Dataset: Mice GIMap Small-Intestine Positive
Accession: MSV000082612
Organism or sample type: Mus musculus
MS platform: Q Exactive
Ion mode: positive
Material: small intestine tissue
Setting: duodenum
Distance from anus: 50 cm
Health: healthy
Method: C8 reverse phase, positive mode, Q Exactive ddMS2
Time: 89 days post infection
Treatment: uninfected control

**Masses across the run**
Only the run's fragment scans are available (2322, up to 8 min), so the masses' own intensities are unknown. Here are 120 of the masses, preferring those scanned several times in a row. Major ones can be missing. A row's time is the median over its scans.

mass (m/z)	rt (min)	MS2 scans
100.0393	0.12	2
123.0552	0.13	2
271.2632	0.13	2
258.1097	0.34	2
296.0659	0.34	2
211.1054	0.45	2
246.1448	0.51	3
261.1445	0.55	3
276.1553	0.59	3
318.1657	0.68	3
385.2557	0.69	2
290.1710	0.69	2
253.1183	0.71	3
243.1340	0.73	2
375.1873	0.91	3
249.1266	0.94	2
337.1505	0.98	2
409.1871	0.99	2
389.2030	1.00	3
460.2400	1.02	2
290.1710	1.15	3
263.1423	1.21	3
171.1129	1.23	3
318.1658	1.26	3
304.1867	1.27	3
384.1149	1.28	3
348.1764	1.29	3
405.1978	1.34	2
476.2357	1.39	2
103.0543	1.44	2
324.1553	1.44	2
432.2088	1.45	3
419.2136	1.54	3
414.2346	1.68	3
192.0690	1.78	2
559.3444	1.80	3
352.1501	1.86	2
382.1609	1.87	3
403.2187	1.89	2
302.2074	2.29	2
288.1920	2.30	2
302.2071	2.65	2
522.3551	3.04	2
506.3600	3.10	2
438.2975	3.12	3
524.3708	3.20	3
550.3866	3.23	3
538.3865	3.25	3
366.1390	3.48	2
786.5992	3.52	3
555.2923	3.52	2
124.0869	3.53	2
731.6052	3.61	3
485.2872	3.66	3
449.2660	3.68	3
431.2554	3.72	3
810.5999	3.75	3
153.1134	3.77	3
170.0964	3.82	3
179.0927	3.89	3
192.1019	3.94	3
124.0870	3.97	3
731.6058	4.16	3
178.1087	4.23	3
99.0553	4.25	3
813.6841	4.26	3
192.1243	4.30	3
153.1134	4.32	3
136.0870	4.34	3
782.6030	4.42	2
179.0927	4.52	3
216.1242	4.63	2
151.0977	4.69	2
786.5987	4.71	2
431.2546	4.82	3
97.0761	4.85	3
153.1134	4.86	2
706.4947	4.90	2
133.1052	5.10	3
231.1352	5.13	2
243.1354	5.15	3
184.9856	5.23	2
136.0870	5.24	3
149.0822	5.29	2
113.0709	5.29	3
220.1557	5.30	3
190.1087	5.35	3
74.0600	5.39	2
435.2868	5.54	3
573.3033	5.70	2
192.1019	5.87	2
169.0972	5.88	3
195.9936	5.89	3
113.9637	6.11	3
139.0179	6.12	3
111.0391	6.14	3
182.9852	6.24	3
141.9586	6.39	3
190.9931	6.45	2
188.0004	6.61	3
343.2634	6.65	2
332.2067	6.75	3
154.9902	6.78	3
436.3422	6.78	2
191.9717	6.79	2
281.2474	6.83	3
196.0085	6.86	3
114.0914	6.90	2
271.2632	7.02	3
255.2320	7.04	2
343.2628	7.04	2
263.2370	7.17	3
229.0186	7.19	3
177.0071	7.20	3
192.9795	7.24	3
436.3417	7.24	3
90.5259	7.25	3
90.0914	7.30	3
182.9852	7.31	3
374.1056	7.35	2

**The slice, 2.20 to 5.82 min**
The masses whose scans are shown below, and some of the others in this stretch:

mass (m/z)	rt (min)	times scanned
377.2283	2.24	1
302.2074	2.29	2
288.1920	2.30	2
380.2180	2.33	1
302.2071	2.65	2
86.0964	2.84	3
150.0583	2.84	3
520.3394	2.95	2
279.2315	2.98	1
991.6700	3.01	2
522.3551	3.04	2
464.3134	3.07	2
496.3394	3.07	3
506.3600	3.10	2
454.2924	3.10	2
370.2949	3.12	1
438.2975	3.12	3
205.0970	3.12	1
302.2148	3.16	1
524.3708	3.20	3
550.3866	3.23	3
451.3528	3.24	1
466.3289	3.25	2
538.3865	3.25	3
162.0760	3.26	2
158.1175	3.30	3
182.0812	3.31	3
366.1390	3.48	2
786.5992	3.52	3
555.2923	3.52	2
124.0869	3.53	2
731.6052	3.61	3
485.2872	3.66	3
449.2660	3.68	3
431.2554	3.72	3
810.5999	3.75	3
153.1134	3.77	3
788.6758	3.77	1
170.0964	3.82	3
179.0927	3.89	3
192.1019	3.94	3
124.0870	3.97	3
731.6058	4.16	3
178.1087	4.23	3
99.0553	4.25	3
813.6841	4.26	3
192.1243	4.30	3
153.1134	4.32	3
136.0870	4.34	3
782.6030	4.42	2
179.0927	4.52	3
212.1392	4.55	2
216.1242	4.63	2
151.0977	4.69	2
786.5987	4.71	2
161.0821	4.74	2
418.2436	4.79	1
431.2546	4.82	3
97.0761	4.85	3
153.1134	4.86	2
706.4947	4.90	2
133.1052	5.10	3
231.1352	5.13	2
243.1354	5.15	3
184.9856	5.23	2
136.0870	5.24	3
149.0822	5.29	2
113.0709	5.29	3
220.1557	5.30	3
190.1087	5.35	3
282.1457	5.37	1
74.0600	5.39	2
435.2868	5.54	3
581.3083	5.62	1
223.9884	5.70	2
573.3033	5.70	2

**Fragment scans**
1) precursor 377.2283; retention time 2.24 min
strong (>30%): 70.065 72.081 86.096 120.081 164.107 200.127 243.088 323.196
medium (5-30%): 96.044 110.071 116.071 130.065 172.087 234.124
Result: Precursor loses 3 H2O to 323.196. Fragments with one fitting formula: 172.087 C10H10N3+, 164.107 C10H14NO+, 130.065 C9H8N+, 120.081 C8H10N+, 116.071 C5H10NO2+, 110.071 C5H8N3+, 96.044 C5H6NO+, 86.096 C5H12N+, 72.081 C4H10N+, 70.065 C4H8N+. Tentative formulas, best first: C18H29N6O3+ 0.21.

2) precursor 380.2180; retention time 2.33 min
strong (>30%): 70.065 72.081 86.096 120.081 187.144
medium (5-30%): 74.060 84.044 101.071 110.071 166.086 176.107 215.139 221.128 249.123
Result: [M+H]+ of C19H29N3O5; a weak lead is Leu-Thr-Phe, CC(C)CC(N)C(=O)NC(C(=O)NC(Cc1ccccc1)C(=O)O)C(C)O or something close to it.
Peak formulas, by exact mass: 70.065 = C4H8N+ | 72.081 = C4H10N+ | 74.060 = C3H8NO+ | 84.044 = C4H6NO+ | 86.096 = C5H12N+ | 101.071 = C4H9N2O+ | 110.071 = C5H8N3+ | 120.081 = C8H10N+ | 166.086 = C9H12NO2+ | 176.107 = C11H14NO+ | 187.144 = C9H19N2O2+ | 215.139 = C10H19N2O3+ | 221.128 = C12H17N2O2+ | 249.123 = C13H17N2O3+

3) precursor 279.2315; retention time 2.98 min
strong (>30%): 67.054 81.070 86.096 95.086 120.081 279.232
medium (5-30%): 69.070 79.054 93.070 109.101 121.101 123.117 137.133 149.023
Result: Fragments with one fitting formula: 137.133 C10H17+, 123.117 C9H15+, 121.101 C9H13+, 109.101 C8H13+, 95.086 C7H11+, 93.070 C7H9+, 86.096 C5H12N+, 81.070 C6H9+, 79.054 C6H7+, 69.070 C5H9+, 67.054 C5H7+.

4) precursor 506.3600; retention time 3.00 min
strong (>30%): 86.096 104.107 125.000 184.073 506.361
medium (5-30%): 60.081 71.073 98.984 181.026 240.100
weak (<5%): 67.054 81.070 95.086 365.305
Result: Ion C26H53NO6P+, likely [M+H]+ of C26H52NO6P; structure open.
Peak formulas, by exact mass: 60.081 = C3H10N+ | 86.096 = C5H12N+ | 98.984 = H4O4P+ | 104.107 = C5H14NO+ | 125.000 = C2H6O4P+ | 181.026 = C5H10O5P+ | 184.073 = C5H15NO4P+ | 240.100 = C8H19NO5P+ | 365.305 = C23H41O3+ | 506.361 = C26H53NO6P+ precursor

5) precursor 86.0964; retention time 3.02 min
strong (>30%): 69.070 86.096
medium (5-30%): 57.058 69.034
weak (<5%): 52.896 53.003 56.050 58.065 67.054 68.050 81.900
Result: The ion is C5H12N+. Possibly formed in the source.
Peak formulas, by exact mass: 58.065 = C3H8N+ | 69.070 = C5H9+ | 86.096 = C5H12N+ precursor

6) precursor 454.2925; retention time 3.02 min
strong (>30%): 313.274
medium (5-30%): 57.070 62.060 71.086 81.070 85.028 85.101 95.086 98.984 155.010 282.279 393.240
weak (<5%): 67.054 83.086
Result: [M+H]+ of LPE 16:0, C21H44NO7P (rule-based lipid annotation).
Peak formulas, by exact mass: 57.070 = C4H9+ | 62.060 = C2H8NO+ | 67.054 = C5H7+ | 71.086 = C5H11+ | 81.070 = C6H9+ | 83.086 = C6H11+ | 85.028 = C4H5O2+ | 85.101 = C6H13+ | 95.086 = C7H11+ | 98.984 = H4O4P+ | 155.010 = C3H8O5P+ | 282.279 = C18H36NO+ | 313.274 = C19H37O3+ | 393.240 = C19H38O6P+

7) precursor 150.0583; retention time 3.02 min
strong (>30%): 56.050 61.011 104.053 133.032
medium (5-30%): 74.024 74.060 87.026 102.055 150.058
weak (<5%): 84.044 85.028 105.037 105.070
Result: Neutral formula C5H11NO2S ([M+H]+); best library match Methionine, SMILES CSCCC(N)C(=O)O.
Peak formulas, by exact mass: 56.050 = C3H6N+ | 61.011 = C2H5S+ | 74.024 = C2H4NO2+ | 74.060 = C3H8NO+ | 84.044 = C4H6NO+ | 85.028 = C4H5O2+ | 87.026 = C4H7S+ | 102.055 = C4H8NO2+ | 104.053 = C4H10NS+ | 105.037 = C4H9OS+ | 133.032 = C5H9O2S+ | 150.058 = C5H12NO2S+ precursor

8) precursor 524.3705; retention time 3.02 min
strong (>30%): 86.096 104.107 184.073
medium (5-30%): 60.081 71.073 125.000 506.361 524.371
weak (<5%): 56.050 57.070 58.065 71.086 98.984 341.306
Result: lysophosphatidylcholine; LPC 18:0; C26H54NO7P; [M+H]+.
Peak formulas, by exact mass: 60.081 = C3H10N+ | 86.096 = C5H12N+ | 104.107 = C5H14NO+ | 125.000 = C2H6O4P+ | 184.073 = C5H15NO4P+ | 506.361 = C26H53NO6P+ | 524.371 = C26H55NO7P+ precursor

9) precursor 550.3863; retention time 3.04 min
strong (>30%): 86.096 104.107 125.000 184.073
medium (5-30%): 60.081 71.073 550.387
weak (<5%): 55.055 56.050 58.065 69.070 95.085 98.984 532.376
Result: Lipid: LPC 20:1 (C28H56NO7P, [M+H]+).
Peak formulas, by exact mass: 60.081 = C3H10N+ | 86.096 = C5H12N+ | 98.984 = H4O4P+ | 104.107 = C5H14NO+ | 125.000 = C2H6O4P+ | 184.073 = C5H15NO4P+ | 532.376 = C28H55NO6P+ | 550.387 = C28H57NO7P+ precursor

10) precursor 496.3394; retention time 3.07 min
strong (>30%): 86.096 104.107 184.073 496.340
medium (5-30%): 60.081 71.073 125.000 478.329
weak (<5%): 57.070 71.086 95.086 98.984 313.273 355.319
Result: lysophosphatidylcholine; LPC 16:0; C24H50NO7P; [M+H]+.
Peak formulas, by exact mass: 60.081 = C3H10N+ | 86.096 = C5H12N+ | 104.107 = C5H14NO+ | 125.000 = C2H6O4P+ | 184.073 = C5H15NO4P+ | 478.329 = C24H49NO6P+ | 496.340 = C24H51NO7P+ precursor

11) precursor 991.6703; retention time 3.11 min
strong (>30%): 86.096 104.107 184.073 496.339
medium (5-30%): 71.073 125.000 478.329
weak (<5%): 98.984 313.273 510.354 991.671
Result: The ion is C48H101N2O14P2+.
Peak formulas, by exact mass: 86.096 = C5H12N+ | 98.984 = H4O4P+ | 104.107 = C5H14NO+ | 125.000 = C2H6O4P+ | 184.073 = C5H15NO4P+ | 478.329 = C24H49NO6P+ | 496.339 = C24H51NO7P+ | 991.671 = C48H101N2O14P2+ precursor

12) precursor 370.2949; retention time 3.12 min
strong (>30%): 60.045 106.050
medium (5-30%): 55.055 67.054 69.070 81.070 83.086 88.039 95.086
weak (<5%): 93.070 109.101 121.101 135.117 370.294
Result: The ion is C21H40NO4+. Likely class: Carboxylic acids and derivatives.
Peak formulas, by exact mass: 55.055 = C4H7+ | 60.045 = C2H6NO+ | 67.054 = C5H7+ | 69.070 = C5H9+ | 81.070 = C6H9+ | 83.086 = C6H11+ | 88.039 = C3H6NO2+ | 93.070 = C7H9+ | 95.086 = C7H11+ | 106.050 = C3H8NO3+ | 109.101 = C8H13+ | 370.294 = C21H40NO4+ precursor

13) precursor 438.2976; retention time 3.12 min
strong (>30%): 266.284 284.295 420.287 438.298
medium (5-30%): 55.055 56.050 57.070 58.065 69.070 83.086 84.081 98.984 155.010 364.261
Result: Tentative: LPE O-16:1 (C21H44NO6P, [M+H]+).
Peak formulas, by exact mass: 83.086 = C6H11+ | 84.081 = C5H10N+ | 98.984 = H4O4P+ | 155.010 = C3H8O5P+ | 266.284 = C18H36N+ | 284.295 = C18H38NO+ | 364.261 = C18H39NO4P+ | 420.287 = C21H43NO5P+ | 438.298 = C21H45NO6P+ precursor

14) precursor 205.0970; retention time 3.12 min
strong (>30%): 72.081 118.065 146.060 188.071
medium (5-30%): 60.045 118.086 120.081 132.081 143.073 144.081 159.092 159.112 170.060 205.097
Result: Tryptophan, C11H12N2O2, [M+H]+, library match (level 2). SMILES c1ccc2c(CC(N)C(=O)O)c[nH]c2c1.
Peak formulas, by exact mass: 118.065 = C8H8N+ (piece *c1c[nH]c2ccccc12) | 132.081 = C9H10N+ (piece *Cc1c[nH]c2ccccc12) | 144.081 = C10H10N+ | 146.060 = C9H8NO+ | 159.092 = C10H11N2+ tryptophan immonium | 170.060 = C11H8NO+ | 188.071 = C11H10NO2+ | 205.097 = C11H13N2O2+ precursor

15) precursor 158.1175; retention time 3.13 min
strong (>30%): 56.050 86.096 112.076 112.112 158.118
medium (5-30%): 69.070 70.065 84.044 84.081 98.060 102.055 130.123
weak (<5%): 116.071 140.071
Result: Ion C8H16NO2+, likely [M+H]+ of C8H15NO2; structure open.
Peak formulas, by exact mass: 56.050 = C3H6N+ | 69.070 = C5H9+ | 70.065 = C4H8N+ | 84.044 = C4H6NO+ | 84.081 = C5H10N+ | 86.096 = C5H12N+ | 98.060 = C5H8NO+ | 102.055 = C4H8NO2+ | 112.076 = C6H10NO+ | 112.112 = C7H14N+ | 116.071 = C5H10NO2+ | 130.123 = C7H16NO+ | 158.118 = C8H16NO2+ precursor
Possible structures for C8H15NO2 [M+H]+ (probability): 2-(ethenylamino)-4-methylpentanoic acid, C=CNC(CC(C)C)C(=O)O, p=13% | 2-methyl-4-(2-methylpropyl)-1,3-oxazolidin-5-one, CC(C)CC1NC(C)OC1=O, p=4% | other, p=83%

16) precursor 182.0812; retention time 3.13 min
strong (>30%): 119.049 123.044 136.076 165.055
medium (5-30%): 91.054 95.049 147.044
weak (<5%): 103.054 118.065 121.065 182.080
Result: The ion is C9H12NO3+.
Peak formulas, by exact mass: 91.054 = C7H7+ | 95.049 = C6H7O+ | 119.049 = C8H7O+ | 123.044 = C7H7O2+ | 136.076 = C8H10NO+ | 147.044 = C9H7O2+ | 165.055 = C9H9O3+ | 182.080 = C9H12NO3+ precursor

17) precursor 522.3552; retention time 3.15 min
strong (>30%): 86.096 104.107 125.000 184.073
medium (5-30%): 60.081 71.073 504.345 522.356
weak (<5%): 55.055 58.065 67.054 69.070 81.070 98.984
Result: LPC 18:1, C26H52NO7P, [M+H]+; lysophosphatidylcholine by its class-specific fragments.
Peak formulas, by exact mass: 60.081 = C3H10N+ | 86.096 = C5H12N+ | 98.984 = H4O4P+ | 104.107 = C5H14NO+ | 125.000 = C2H6O4P+ | 184.073 = C5H15NO4P+ | 504.345 = C26H51NO6P+ | 522.356 = C26H53NO7P+ precursor

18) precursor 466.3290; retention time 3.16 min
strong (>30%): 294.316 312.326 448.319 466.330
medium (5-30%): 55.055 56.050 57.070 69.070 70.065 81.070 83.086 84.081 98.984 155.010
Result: Ion C23H49NO6P+, likely [M+H]+ of C23H48NO6P; structure open.
Peak formulas, by exact mass: 55.055 = C4H7+ | 56.050 = C3H6N+ | 57.070 = C4H9+ | 69.070 = C5H9+ | 70.065 = C4H8N+ | 81.070 = C6H9+ | 83.086 = C6H11+ | 84.081 = C5H10N+ | 98.984 = H4O4P+ | 155.010 = C3H8O5P+ | 294.316 = C20H40N+ | 312.326 = C20H42NO+ | 448.319 = C23H47NO5P+ | 466.330 = C23H49NO6P+ precursor

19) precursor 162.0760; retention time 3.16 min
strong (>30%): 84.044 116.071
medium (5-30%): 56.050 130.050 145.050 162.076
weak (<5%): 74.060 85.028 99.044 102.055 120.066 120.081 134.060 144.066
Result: [M+H]+ of Glutamic acid gamma methyl ester (C6H11NO4); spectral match. COC(=O)CCC(N)C(=O)O.
Peak formulas, by exact mass: 56.050 = C3H6N+ | 84.044 = C4H6NO+ | 85.028 = C4H5O2+ | 99.044 = C5H7O2+ | 102.055 = C4H8NO2+ (piece *CCC(N)C(=O)O) | 116.071 = C5H10NO2+ | 130.050 = C5H8NO3+ | 144.066 = C6H10NO3+ | 145.050 = C6H9O4+ | 162.076 = C6H12NO4+ precursor

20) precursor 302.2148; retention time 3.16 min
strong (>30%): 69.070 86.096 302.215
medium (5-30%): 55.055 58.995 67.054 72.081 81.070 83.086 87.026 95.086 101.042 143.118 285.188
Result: Ion C16H32NO2S+, likely [M+H]+ of C16H31NO2S; structure open.
Peak formulas, by exact mass: 55.055 = C4H7+ | 58.995 = C2H3S+ | 67.054 = C5H7+ | 69.070 = C5H9+ | 72.081 = C4H10N+ | 81.070 = C6H9+ | 83.086 = C6H11+ | 86.096 = C5H12N+ | 87.026 = C4H7S+ | 95.086 = C7H11+ | 101.042 = C5H9S+ | 285.188 = C16H29O2S+ | 302.215 = C16H32NO2S+ precursor
Possible structures for C16H31NO2S [M+H]+ (probability): 2-dodecyl-1,3-thiazolidine-4-carboxylic acid, CCCCCCCCCCCCC1NC(C(=O)O)CS1, p=26% | CCCCCCCCCCC(C)C1NC(C(=O)O)CS1 (in silico), p=5% | other, p=69%

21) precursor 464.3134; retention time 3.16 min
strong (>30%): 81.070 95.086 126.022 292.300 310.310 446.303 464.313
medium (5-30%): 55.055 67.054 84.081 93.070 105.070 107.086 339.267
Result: Ion C23H47NO6P+, likely [M+H]+ of C23H46NO6P; structure open.
Peak formulas, by exact mass: 55.055 = C4H7+ | 67.054 = C5H7+ | 81.070 = C6H9+ | 84.081 = C5H10N+ | 93.070 = C7H9+ | 95.086 = C7H11+ | 105.070 = C8H9+ | 107.086 = C8H11+ | 292.300 = C20H38N+ | 310.310 = C20H40NO+ | 446.303 = C23H45NO5P+ | 464.313 = C23H47NO6P+ precursor
Possible structures for C23H46NO6P [M+H]+ (probability): CCCCCC=CCC=CCCCCCCCCNCCOP(=O)(O)OCC(O)CO (in silico), p=13% | other, p=87%

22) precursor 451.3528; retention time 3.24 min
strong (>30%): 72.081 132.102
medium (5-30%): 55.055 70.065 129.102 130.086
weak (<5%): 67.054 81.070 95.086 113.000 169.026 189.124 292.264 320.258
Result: Ion formula probably C26H47N2O4+.
Peak formulas, by exact mass: 55.055 = C4H7+ | 67.054 = C5H7+ | 70.065 = C4H8N+ | 72.081 = C4H10N+ | 129.102 = C6H13N2O+ | 130.086 = C6H12NO2+ | 132.102 = C6H14NO2+

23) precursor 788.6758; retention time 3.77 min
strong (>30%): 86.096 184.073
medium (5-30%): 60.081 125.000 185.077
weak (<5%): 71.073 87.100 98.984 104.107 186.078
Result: Fragments with one fitting formula: 86.096 C5H12N+, 60.081 C3H10N+.

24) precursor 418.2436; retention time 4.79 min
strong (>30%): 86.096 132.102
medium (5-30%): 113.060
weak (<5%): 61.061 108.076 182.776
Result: Ion formula probably C20H36NO8+.
Peak formulas, by exact mass: 86.096 = C5H12N+ | 113.060 = C6H9O2+ | 132.102 = C6H14NO2+

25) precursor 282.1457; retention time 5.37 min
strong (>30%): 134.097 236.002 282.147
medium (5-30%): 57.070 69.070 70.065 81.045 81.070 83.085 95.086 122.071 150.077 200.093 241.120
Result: Fragments with one fitting formula: 134.097 C9H12N+, 122.071 C6H8N3+, 95.086 C7H11+, 83.085 C6H11+, 81.070 C6H9+, 81.045 C4H5N2+, 70.065 C4H8N+, 69.070 C5H9+, 57.070 C4H9+.

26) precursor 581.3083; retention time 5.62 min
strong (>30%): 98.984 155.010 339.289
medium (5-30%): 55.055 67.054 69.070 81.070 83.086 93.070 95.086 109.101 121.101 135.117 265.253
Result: Tentatively the lipid LPI 18:1 (C27H51O12P, [M+H-H2O]+).
Peak formulas, by exact mass: 55.055 = C4H7+ | 67.054 = C5H7+ | 69.070 = C5H9+ | 81.070 = C6H9+ | 83.086 = C6H11+ | 93.070 = C7H9+ | 95.086 = C7H11+ | 98.984 = H4O4P+ | 109.101 = C8H13+ | 121.101 = C9H13+ | 135.117 = C10H15+ | 155.010 = C3H8O5P+ | 265.253 = C18H33O+ | 339.289 = C21H39O3+

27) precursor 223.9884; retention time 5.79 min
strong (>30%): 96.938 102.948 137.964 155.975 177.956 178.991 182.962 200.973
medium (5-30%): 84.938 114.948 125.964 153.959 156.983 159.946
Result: Likely inorganic or metal-containing ion.

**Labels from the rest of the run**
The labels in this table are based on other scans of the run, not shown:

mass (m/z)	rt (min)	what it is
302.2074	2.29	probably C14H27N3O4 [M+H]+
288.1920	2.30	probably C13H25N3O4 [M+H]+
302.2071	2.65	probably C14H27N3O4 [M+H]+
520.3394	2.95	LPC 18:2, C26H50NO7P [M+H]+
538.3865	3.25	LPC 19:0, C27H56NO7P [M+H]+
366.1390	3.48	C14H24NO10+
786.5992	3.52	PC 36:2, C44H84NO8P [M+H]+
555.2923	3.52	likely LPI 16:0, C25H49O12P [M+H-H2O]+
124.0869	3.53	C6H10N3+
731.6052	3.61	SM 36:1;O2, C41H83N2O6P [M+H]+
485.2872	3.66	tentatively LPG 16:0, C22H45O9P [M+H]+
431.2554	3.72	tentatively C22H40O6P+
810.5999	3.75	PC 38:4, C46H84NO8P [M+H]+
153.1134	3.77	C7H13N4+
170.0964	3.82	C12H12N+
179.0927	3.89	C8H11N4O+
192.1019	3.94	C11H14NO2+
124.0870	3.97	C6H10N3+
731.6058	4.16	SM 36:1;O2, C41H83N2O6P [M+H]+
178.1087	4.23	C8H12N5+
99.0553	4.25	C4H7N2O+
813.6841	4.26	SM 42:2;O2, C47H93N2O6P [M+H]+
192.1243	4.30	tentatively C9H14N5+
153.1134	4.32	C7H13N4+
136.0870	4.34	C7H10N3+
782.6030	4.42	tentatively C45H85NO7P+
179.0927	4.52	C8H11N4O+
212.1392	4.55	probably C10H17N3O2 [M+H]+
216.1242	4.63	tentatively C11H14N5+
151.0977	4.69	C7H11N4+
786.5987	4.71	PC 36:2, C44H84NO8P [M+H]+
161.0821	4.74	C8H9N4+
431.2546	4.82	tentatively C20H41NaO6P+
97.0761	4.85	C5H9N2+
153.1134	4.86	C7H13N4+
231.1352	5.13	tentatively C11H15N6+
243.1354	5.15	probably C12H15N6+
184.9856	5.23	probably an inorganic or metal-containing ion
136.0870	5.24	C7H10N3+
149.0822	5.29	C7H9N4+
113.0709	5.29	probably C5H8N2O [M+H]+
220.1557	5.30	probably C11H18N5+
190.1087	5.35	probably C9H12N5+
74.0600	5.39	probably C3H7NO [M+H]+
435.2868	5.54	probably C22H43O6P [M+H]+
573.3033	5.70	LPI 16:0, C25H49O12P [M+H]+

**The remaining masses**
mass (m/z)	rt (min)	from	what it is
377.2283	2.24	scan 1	no label
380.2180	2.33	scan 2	tentatively Leu-Thr-Phe or an isomer, C19H29N3O5 [M+H]+
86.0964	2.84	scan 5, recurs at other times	C5H12N+ (perhaps background, or a peak's tail)
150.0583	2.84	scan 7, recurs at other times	putatively Methionine, C5H11NO2S [M+H]+ (perhaps background, or a peak's tail)
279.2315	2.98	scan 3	no label
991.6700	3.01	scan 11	C48H101N2O14P2+
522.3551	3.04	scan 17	LPC 18:1, C26H52NO7P [M+H]+
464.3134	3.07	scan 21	probably C23H46NO6P [M+H]+
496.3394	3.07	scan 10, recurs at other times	LPC 16:0, C24H50NO7P [M+H]+ (perhaps background, or a peak's tail)
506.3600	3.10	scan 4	probably C26H52NO6P [M+H]+
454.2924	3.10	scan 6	LPE 16:0, C21H44NO7P [M+H]+
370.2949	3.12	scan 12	C21H40NO4+
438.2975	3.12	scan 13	tentatively LPE O-16:1 or an isomer, C21H44NO6P [M+H]+
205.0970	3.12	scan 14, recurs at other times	putatively Tryptophan, C11H12N2O2 [M+H]+ (perhaps background, or a peak's tail)
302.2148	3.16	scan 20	probably C16H31NO2S [M+H]+
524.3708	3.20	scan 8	LPC 18:0, C26H54NO7P [M+H]+
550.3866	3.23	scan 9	LPC 20:1, C28H56NO7P [M+H]+
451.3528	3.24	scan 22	tentatively C26H47N2O4+
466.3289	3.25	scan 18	probably C23H48NO6P [M+H]+
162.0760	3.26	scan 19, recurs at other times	putatively Glutamic acid gamma methyl ester, C6H11NO4 [M+H]+ (perhaps background, or a peak's tail)
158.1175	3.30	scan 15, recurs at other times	probably C8H15NO2 [M+H]+ (perhaps background, or a peak's tail)
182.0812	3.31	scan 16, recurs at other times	C9H12NO3+ (perhaps background, or a peak's tail)
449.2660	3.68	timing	probably [M+H-2H2O]+ of the molecule that gives 485.2872 (tentatively LPG 16:0)
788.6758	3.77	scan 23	no label
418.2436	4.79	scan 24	tentatively C20H36NO8+
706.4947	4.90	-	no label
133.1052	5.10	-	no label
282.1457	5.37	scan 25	no label
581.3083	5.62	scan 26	tentatively LPI 18:1, C27H51O12P [M+H-H2O]+
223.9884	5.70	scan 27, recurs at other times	probably an inorganic or metal-containing ion (perhaps background, or a peak's tail)

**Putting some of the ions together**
- At 3.66 min, 2 masses probably come from one molecule, tentatively LPG 16:0 (C22H45O9P): 485.2872 [M+H]+ and 449.2660 [M+H-2H2O]+.